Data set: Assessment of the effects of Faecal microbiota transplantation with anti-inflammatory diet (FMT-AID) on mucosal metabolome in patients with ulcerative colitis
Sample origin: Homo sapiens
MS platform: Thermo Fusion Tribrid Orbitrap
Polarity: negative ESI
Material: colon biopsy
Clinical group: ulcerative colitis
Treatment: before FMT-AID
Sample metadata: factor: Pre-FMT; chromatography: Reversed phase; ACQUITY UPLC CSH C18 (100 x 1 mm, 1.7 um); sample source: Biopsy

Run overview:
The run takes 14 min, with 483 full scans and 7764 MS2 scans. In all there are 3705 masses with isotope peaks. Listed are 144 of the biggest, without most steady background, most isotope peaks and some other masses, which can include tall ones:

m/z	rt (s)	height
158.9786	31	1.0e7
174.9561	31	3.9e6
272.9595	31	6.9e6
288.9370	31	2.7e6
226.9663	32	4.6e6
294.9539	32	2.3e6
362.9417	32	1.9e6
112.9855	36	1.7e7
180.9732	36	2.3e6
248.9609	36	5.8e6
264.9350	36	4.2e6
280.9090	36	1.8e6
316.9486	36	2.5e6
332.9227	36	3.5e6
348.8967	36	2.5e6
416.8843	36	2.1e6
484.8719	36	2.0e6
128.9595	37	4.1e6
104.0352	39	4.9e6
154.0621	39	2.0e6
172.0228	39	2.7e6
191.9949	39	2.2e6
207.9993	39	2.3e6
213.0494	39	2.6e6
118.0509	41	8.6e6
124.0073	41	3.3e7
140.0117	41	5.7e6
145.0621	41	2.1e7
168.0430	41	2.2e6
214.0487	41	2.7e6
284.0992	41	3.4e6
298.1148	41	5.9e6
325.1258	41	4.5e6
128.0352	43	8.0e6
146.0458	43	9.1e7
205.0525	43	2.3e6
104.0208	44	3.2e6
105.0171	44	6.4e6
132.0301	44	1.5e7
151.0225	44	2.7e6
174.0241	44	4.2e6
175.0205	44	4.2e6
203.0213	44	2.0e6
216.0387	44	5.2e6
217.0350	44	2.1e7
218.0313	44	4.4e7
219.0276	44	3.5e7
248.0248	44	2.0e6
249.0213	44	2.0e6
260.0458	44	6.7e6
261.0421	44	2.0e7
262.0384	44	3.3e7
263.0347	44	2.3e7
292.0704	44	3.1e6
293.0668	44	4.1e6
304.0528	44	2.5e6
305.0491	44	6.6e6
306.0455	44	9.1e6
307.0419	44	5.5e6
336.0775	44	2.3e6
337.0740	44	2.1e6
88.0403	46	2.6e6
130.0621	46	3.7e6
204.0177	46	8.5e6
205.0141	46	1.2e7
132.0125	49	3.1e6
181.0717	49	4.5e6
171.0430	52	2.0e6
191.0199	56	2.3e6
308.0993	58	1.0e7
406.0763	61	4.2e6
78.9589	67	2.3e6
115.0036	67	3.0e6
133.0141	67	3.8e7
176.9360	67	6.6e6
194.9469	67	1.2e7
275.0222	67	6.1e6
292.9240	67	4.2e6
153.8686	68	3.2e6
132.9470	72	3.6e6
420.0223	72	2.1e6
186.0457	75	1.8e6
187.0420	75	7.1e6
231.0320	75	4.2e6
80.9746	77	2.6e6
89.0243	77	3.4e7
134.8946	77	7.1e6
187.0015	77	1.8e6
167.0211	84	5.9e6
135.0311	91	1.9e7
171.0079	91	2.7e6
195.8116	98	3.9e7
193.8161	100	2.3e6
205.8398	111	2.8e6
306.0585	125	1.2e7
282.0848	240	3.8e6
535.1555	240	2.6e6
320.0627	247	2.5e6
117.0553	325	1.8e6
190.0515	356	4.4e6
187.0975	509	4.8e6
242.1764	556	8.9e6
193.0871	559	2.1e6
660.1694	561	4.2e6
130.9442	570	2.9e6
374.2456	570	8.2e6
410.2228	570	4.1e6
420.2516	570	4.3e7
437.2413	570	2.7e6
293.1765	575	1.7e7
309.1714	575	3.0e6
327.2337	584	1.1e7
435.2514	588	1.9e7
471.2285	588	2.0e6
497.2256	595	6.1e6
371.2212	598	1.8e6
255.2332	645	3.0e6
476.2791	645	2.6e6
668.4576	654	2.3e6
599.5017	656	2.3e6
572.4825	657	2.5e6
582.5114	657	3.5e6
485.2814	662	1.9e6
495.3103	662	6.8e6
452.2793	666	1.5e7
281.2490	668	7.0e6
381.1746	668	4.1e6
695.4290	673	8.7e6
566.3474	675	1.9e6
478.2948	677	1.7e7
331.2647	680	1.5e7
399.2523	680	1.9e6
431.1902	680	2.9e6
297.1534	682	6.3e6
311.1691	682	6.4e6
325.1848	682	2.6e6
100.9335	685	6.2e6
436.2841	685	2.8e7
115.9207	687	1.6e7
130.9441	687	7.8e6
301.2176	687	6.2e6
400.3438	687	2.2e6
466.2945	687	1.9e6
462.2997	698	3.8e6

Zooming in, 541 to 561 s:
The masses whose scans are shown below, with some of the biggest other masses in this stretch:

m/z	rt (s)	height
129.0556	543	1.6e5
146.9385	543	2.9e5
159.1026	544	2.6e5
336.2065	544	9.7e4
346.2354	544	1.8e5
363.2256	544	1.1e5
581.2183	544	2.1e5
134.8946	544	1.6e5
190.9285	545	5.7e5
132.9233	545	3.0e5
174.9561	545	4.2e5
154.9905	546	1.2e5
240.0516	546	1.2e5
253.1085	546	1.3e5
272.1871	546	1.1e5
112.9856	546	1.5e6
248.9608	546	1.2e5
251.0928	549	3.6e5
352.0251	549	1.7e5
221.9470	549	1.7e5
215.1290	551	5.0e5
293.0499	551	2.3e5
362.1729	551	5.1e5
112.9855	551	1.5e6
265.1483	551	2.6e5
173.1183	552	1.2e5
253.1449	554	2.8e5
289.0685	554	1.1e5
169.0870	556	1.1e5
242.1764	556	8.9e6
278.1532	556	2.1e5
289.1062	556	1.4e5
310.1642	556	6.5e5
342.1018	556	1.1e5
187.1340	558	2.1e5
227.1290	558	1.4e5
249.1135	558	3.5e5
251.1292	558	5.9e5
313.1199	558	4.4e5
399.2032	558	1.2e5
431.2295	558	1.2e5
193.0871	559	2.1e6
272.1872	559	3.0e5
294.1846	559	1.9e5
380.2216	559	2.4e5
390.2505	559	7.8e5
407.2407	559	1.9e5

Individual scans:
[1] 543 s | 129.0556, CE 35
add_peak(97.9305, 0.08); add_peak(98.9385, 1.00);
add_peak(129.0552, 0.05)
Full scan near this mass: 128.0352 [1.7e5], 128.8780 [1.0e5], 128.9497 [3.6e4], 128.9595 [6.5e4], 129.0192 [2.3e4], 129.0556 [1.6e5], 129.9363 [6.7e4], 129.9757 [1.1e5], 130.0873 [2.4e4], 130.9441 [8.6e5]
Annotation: Tentative composition C6H9O3-. A better scan would help confirm this. Much of the strong signal is not assigned to this ion. The spectrum may be mixed.

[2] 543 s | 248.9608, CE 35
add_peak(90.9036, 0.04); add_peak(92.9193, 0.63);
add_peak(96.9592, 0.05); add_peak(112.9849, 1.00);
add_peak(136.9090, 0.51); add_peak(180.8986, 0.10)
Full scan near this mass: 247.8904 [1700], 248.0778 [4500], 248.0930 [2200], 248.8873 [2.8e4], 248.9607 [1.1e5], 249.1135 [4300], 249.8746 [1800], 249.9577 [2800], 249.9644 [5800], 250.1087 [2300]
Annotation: Reads as inorganic or metal-containing ion. A better scan would help confirm this. (p = 0.78)

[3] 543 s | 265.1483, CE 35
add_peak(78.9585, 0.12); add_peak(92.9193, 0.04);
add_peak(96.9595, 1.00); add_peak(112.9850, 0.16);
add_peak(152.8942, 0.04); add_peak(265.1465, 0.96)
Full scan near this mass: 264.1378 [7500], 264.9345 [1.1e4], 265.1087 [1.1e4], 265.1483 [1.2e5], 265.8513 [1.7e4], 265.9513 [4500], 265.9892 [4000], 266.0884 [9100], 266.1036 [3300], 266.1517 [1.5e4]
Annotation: Ion C12H25O4S-, likely [M-H]- of C12H26O4S; structure open. (p = 0.83). Likely class: Organic sulfuric acids and derivatives. A better scan would help confirm this.
Structure candidates for C12H26O4S [M-H]-, most likely first: Dodecyl sulfate, CCCCCCCCCCCCOS(=O)(=O)O (0.29); dodecan-5-yl hydrogen sulfate, CCCCCCCC(CCCC)OS(=O)(=O)O (0.06); 7-methylundecyl hydrogen sulfate, CCCCC(C)CCCCCCOS(=O)(=O)O (0.04); dodecan-4-yl hydrogen sulfate, CCCCCCCCC(CCC)OS(=O)(=O)O (0.04); 5-methylundecyl hydrogen sulfate, CCCCCCC(C)CCCCOS(=O)(=O)O (0.04); other (0.53)
Peak formulas, by exact mass: m/z 96.9595 HO4S- (C12H24 lost); m/z 265.1465 precursor

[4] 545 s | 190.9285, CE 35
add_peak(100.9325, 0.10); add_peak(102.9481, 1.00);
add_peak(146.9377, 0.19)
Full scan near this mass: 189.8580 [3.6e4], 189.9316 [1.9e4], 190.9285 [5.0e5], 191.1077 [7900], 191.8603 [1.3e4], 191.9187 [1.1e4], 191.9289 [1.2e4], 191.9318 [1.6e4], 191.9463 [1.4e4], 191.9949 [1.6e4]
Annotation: Reads as inorganic or metal-containing ion. (p = 0.80)

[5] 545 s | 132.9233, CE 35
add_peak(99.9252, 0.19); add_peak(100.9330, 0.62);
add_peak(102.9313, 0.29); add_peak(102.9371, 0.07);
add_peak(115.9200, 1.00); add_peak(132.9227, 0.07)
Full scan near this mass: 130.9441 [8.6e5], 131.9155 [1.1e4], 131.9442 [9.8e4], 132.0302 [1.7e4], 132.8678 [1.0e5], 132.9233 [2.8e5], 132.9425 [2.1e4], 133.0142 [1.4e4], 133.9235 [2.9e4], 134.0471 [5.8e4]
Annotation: Reads as inorganic or metal-containing ion. (p = 0.80)

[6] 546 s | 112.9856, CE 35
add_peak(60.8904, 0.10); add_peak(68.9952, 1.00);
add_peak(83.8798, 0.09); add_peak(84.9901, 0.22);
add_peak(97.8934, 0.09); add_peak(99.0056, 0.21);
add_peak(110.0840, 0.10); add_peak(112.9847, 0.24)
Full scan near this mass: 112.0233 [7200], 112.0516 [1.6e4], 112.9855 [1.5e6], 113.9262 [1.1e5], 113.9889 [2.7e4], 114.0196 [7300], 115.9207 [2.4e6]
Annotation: Tentative composition C2F3O2-. A better scan would help confirm this. (p = 0.90).
Peak formulas, by exact mass: m/z 68.9952 CF3- (CO2 lost); m/z 84.9901 CF3O- (CO lost); m/z 112.9847 precursor

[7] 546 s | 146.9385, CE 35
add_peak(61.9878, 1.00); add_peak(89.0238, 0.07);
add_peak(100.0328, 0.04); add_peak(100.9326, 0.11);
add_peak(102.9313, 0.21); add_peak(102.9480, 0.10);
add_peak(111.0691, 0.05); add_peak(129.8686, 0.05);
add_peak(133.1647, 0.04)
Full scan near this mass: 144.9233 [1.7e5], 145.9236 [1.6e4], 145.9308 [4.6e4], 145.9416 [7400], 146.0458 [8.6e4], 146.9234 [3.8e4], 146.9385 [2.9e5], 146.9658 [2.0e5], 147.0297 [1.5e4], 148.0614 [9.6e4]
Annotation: Mass differences fit CO2 to 102.9480, CH2O2 to 100.9326. No confident formula. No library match.

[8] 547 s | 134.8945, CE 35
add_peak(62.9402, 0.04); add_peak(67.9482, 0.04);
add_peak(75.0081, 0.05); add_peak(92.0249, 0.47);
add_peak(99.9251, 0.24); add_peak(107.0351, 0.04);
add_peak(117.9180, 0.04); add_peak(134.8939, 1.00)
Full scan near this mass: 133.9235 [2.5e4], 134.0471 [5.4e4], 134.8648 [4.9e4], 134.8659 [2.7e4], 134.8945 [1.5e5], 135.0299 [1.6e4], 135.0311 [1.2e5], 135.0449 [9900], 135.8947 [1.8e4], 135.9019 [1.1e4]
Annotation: Reads as inorganic or metal-containing ion. A better scan would help confirm this. (p = 0.78) The spectrum may be mixed.

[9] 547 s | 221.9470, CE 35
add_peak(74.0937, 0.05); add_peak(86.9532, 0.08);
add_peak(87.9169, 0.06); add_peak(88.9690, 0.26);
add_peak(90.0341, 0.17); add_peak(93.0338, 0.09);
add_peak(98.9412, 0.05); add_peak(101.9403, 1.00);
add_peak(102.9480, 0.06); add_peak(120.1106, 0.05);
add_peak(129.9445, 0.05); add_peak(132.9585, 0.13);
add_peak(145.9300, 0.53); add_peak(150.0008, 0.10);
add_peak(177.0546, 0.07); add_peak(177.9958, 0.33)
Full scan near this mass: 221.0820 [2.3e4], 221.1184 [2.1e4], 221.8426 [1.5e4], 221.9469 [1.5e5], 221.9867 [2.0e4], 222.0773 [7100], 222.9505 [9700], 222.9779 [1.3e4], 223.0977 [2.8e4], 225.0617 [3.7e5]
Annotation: Reads as inorganic or metal-containing ion. (p = 0.80)

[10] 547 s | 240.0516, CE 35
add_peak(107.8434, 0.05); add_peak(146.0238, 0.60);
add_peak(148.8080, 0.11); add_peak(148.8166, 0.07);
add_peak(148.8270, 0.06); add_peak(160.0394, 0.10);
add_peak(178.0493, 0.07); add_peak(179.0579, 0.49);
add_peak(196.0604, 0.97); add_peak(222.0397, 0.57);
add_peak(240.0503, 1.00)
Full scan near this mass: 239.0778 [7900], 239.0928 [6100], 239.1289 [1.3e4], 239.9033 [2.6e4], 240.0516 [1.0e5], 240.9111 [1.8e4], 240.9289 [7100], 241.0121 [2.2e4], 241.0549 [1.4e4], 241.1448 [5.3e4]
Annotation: Composition C10H10NO6-; not identified further. (p = 0.99).
Peak formulas, by exact mass: m/z 160.0394 C9H6NO2- (CH4O4 lost); m/z 178.0493 C9H8NO3- (CH2O3 lost); m/z 179.0579 C9H9NO3-•; m/z 196.0604 C9H10NO4- (CO2 lost); m/z 222.0397 C10H8NO5- (H2O lost); m/z 240.0503 precursor

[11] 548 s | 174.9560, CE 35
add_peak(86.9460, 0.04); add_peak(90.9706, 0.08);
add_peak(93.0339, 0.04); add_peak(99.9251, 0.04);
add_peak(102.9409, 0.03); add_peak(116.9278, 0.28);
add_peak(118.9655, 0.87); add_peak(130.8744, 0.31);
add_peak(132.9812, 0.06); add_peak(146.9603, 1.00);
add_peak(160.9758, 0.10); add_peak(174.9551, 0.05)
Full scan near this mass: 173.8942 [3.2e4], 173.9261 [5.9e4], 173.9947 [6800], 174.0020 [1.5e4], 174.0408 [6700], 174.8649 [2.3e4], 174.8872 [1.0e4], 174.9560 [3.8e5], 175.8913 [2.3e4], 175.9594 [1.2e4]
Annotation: Likely calcium adduct ion: CaC3H3O6-. (p = 0.89)

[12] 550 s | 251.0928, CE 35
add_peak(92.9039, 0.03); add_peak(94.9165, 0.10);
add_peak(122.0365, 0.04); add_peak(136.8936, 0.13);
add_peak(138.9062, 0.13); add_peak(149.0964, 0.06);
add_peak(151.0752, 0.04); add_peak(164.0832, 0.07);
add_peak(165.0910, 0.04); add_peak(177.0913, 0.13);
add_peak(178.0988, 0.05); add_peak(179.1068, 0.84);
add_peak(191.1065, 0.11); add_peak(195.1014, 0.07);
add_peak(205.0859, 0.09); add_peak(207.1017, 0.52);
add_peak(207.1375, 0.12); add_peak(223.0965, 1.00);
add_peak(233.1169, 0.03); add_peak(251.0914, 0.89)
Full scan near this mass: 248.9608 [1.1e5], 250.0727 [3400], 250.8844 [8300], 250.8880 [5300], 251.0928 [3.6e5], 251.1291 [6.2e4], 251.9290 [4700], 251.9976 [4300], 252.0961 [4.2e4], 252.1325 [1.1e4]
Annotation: Composition C13H15O5-; not identified further. (p = 0.99).
Peak formulas, by exact mass: m/z 149.0964 C10H13O- (C3H2O4 lost); m/z 165.0910 C10H13O2- (C3H2O3 lost); m/z 177.0913 C11H13O2- (C2H2O3 lost); m/z 179.1068 C11H15O2- (C2O3 lost); m/z 195.1014 C11H15O3- (C2O2 lost); m/z 205.0859 C12H13O3- (CH2O2 lost); m/z 207.1017 C12H15O3- (CO2 lost); m/z 223.0965 C12H15O4- (CO lost); m/z 251.0914 precursor

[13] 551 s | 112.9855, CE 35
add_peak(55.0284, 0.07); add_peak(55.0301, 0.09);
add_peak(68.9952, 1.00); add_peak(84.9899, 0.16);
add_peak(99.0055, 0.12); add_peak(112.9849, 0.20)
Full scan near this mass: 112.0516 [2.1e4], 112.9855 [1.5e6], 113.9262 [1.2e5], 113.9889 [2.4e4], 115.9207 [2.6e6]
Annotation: Composition C2F3O2-; not identified further. (p = 0.97).
Peak formulas, by exact mass: m/z 68.9952 CF3- (CO2 lost); m/z 84.9899 CF3O- (CO lost); m/z 112.9849 precursor

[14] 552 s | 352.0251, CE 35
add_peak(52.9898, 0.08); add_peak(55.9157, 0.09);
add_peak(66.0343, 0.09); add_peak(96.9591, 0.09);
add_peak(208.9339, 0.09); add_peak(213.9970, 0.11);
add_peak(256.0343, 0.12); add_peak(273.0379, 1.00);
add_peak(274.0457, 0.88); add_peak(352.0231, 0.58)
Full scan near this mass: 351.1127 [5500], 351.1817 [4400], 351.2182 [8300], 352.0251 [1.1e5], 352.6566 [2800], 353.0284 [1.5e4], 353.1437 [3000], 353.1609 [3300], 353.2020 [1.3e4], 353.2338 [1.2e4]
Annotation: Tentative composition C13H10N3O7S-. (p = 0.65).
Structure candidates for C13H11N3O7S [M-H]-, most likely first: N-(2,4-dinitro-6-phenoxyphenyl)methanesulfonamide, CS(=O)(=O)Nc1c(Oc2ccccc2)cc([N+](=O)[O-])cc1[N+](=O)[O-] (0.17); N-(2-methoxy-5-nitrophenyl)-4-nitrobenzenesulfonamide, COc1ccc([N+](=O)[O-])cc1NS(=O)(=O)c1ccc([N+](=O)[O-])cc1 (0.05); other (0.78)
Peak formulas, by exact mass: m/z 66.0343 C4H4N-; m/z 96.9591 HO4S-; m/z 273.0379 C12H7N3O5-•; m/z 274.0457 C12H8N3O5- (CH2O2S lost); m/z 352.0231 precursor

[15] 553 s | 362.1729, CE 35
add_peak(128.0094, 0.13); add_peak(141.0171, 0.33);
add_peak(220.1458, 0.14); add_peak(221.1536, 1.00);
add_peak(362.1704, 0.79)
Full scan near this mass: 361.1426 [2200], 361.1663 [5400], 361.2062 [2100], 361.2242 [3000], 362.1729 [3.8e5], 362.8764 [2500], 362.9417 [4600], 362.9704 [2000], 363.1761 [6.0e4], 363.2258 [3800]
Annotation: Formula only (level 4): C18H25N3O5, [M-H]-.
Peak formulas, by exact mass: m/z 128.0094 C3H2N3O3-; m/z 141.0171 C4H3N3O3-•; m/z 220.1458 C14H20O2-•; m/z 221.1536 C14H21O2- (C4H3N3O3 lost); m/z 362.1704 precursor

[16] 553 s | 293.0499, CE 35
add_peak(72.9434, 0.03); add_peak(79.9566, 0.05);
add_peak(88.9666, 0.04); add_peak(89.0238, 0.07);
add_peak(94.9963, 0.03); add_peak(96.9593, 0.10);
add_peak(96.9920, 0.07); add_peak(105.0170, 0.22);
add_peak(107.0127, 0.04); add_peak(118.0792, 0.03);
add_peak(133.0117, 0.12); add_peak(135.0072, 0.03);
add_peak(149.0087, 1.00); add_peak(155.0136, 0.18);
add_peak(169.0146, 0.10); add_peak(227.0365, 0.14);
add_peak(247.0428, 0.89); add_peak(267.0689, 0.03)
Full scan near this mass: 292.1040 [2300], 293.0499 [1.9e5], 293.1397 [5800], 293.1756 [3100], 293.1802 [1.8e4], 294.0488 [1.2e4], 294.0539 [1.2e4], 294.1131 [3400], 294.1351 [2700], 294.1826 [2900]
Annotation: Mass differences fit CH2O2 to 247.0428. No confident formula. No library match.

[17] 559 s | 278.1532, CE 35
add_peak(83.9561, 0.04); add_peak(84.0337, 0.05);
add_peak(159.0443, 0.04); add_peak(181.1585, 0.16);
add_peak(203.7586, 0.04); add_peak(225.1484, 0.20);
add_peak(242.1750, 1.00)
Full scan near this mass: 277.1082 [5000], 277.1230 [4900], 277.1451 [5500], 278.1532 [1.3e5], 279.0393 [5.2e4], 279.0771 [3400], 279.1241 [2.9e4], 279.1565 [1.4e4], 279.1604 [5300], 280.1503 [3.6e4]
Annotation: Ion C13H25ClNO3-, likely [M+Cl]- of C13H25NO3; structure open. This ion alone may not settle the call. (p = 0.90).
Peak formulas, by exact mass: m/z 181.1585 C12H21O- (CH4ClNO2 lost); m/z 242.1750 C13H24NO3- (HCl lost)

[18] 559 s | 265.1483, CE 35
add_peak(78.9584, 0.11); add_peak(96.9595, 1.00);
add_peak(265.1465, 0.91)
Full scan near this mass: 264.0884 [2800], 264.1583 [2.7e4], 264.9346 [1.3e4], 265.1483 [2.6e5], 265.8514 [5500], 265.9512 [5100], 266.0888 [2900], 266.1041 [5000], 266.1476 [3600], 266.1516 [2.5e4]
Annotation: Dodecyl sulfate, CCCCCCCCCCCCOS(=O)(=O)O or a close isomer (C12H26O4S, [M-H]-). (p = 0.90). Likely class: Organic sulfuric acids and derivatives.
Peak formulas, by exact mass: m/z 96.9595 HO4S- (C12H24 lost); m/z 265.1465 precursor

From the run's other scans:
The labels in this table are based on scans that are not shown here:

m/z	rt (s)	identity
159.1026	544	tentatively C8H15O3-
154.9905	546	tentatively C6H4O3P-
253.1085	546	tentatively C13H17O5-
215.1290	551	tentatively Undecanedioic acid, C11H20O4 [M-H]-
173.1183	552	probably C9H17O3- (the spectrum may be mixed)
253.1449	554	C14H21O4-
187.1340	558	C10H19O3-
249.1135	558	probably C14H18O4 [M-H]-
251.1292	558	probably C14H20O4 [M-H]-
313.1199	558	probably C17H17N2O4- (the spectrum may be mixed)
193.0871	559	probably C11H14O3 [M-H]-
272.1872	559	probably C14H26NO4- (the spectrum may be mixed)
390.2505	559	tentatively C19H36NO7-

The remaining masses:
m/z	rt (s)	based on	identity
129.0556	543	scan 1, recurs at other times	tentatively C6H9O3- (the spectrum may be mixed) (perhaps background, or a peak's tail)
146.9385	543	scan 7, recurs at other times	unlabelled (perhaps background, or a peak's tail)
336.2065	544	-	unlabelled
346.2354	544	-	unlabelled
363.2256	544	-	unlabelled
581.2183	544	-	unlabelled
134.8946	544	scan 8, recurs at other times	probably an inorganic or metal-containing ion (perhaps background, or a peak's tail)
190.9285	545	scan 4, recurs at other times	probably an inorganic or metal-containing ion (perhaps background, or a peak's tail)
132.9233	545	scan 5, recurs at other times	probably an inorganic or metal-containing ion (perhaps background, or a peak's tail)
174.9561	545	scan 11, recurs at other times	probably a calcium adduct ion (perhaps background, or a peak's tail)
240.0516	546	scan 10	C10H10NO6-
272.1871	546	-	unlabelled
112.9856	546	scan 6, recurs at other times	tentatively C2F3O2- (perhaps background, or a peak's tail)
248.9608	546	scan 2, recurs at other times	probably an inorganic or metal-containing ion (perhaps background, or a peak's tail)
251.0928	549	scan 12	C13H15O5-
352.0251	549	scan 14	tentatively C13H10N3O7S-
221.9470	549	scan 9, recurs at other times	probably an inorganic or metal-containing ion (perhaps background, or a peak's tail)
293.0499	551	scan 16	unlabelled
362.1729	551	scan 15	probably C18H25N3O5 [M-H]-
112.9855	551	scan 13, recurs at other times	C2F3O2- (perhaps background, or a peak's tail)
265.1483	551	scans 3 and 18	Dodecyl sulfate or an isomer, C12H26O4S [M-H]-, usually a lab contaminant
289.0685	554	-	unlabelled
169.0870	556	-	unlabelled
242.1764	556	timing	probably [M-H]- of the molecule that gives 278.1532 (C13H25NO3)
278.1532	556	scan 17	probably C13H25NO3 [M+Cl]-
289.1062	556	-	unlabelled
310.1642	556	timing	probably [M-H+HCOONa]- of the molecule that gives 278.1532 (C13H25NO3)
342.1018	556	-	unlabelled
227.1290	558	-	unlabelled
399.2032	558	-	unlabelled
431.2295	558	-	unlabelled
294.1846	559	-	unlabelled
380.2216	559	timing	probably [M+Cl]- of the molecule that gives 390.2505 (tentatively C18H35NO5)
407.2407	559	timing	probably [M+NO3]- of the molecule that gives 390.2505 (tentatively C18H35NO5)

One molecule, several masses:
- At 556 s, 3 masses probably come from one molecule, C13H25NO3: 278.1532 [M+Cl]-, 242.1764 [M-H]- and 310.1642 [M-H+HCOONa]-.
- At 559 s, 3 masses probably come from one molecule, C18H35NO5: 390.2505 [M+HCOO]-, 380.2216 [M+Cl]- and 407.2407 [M+NO3]-.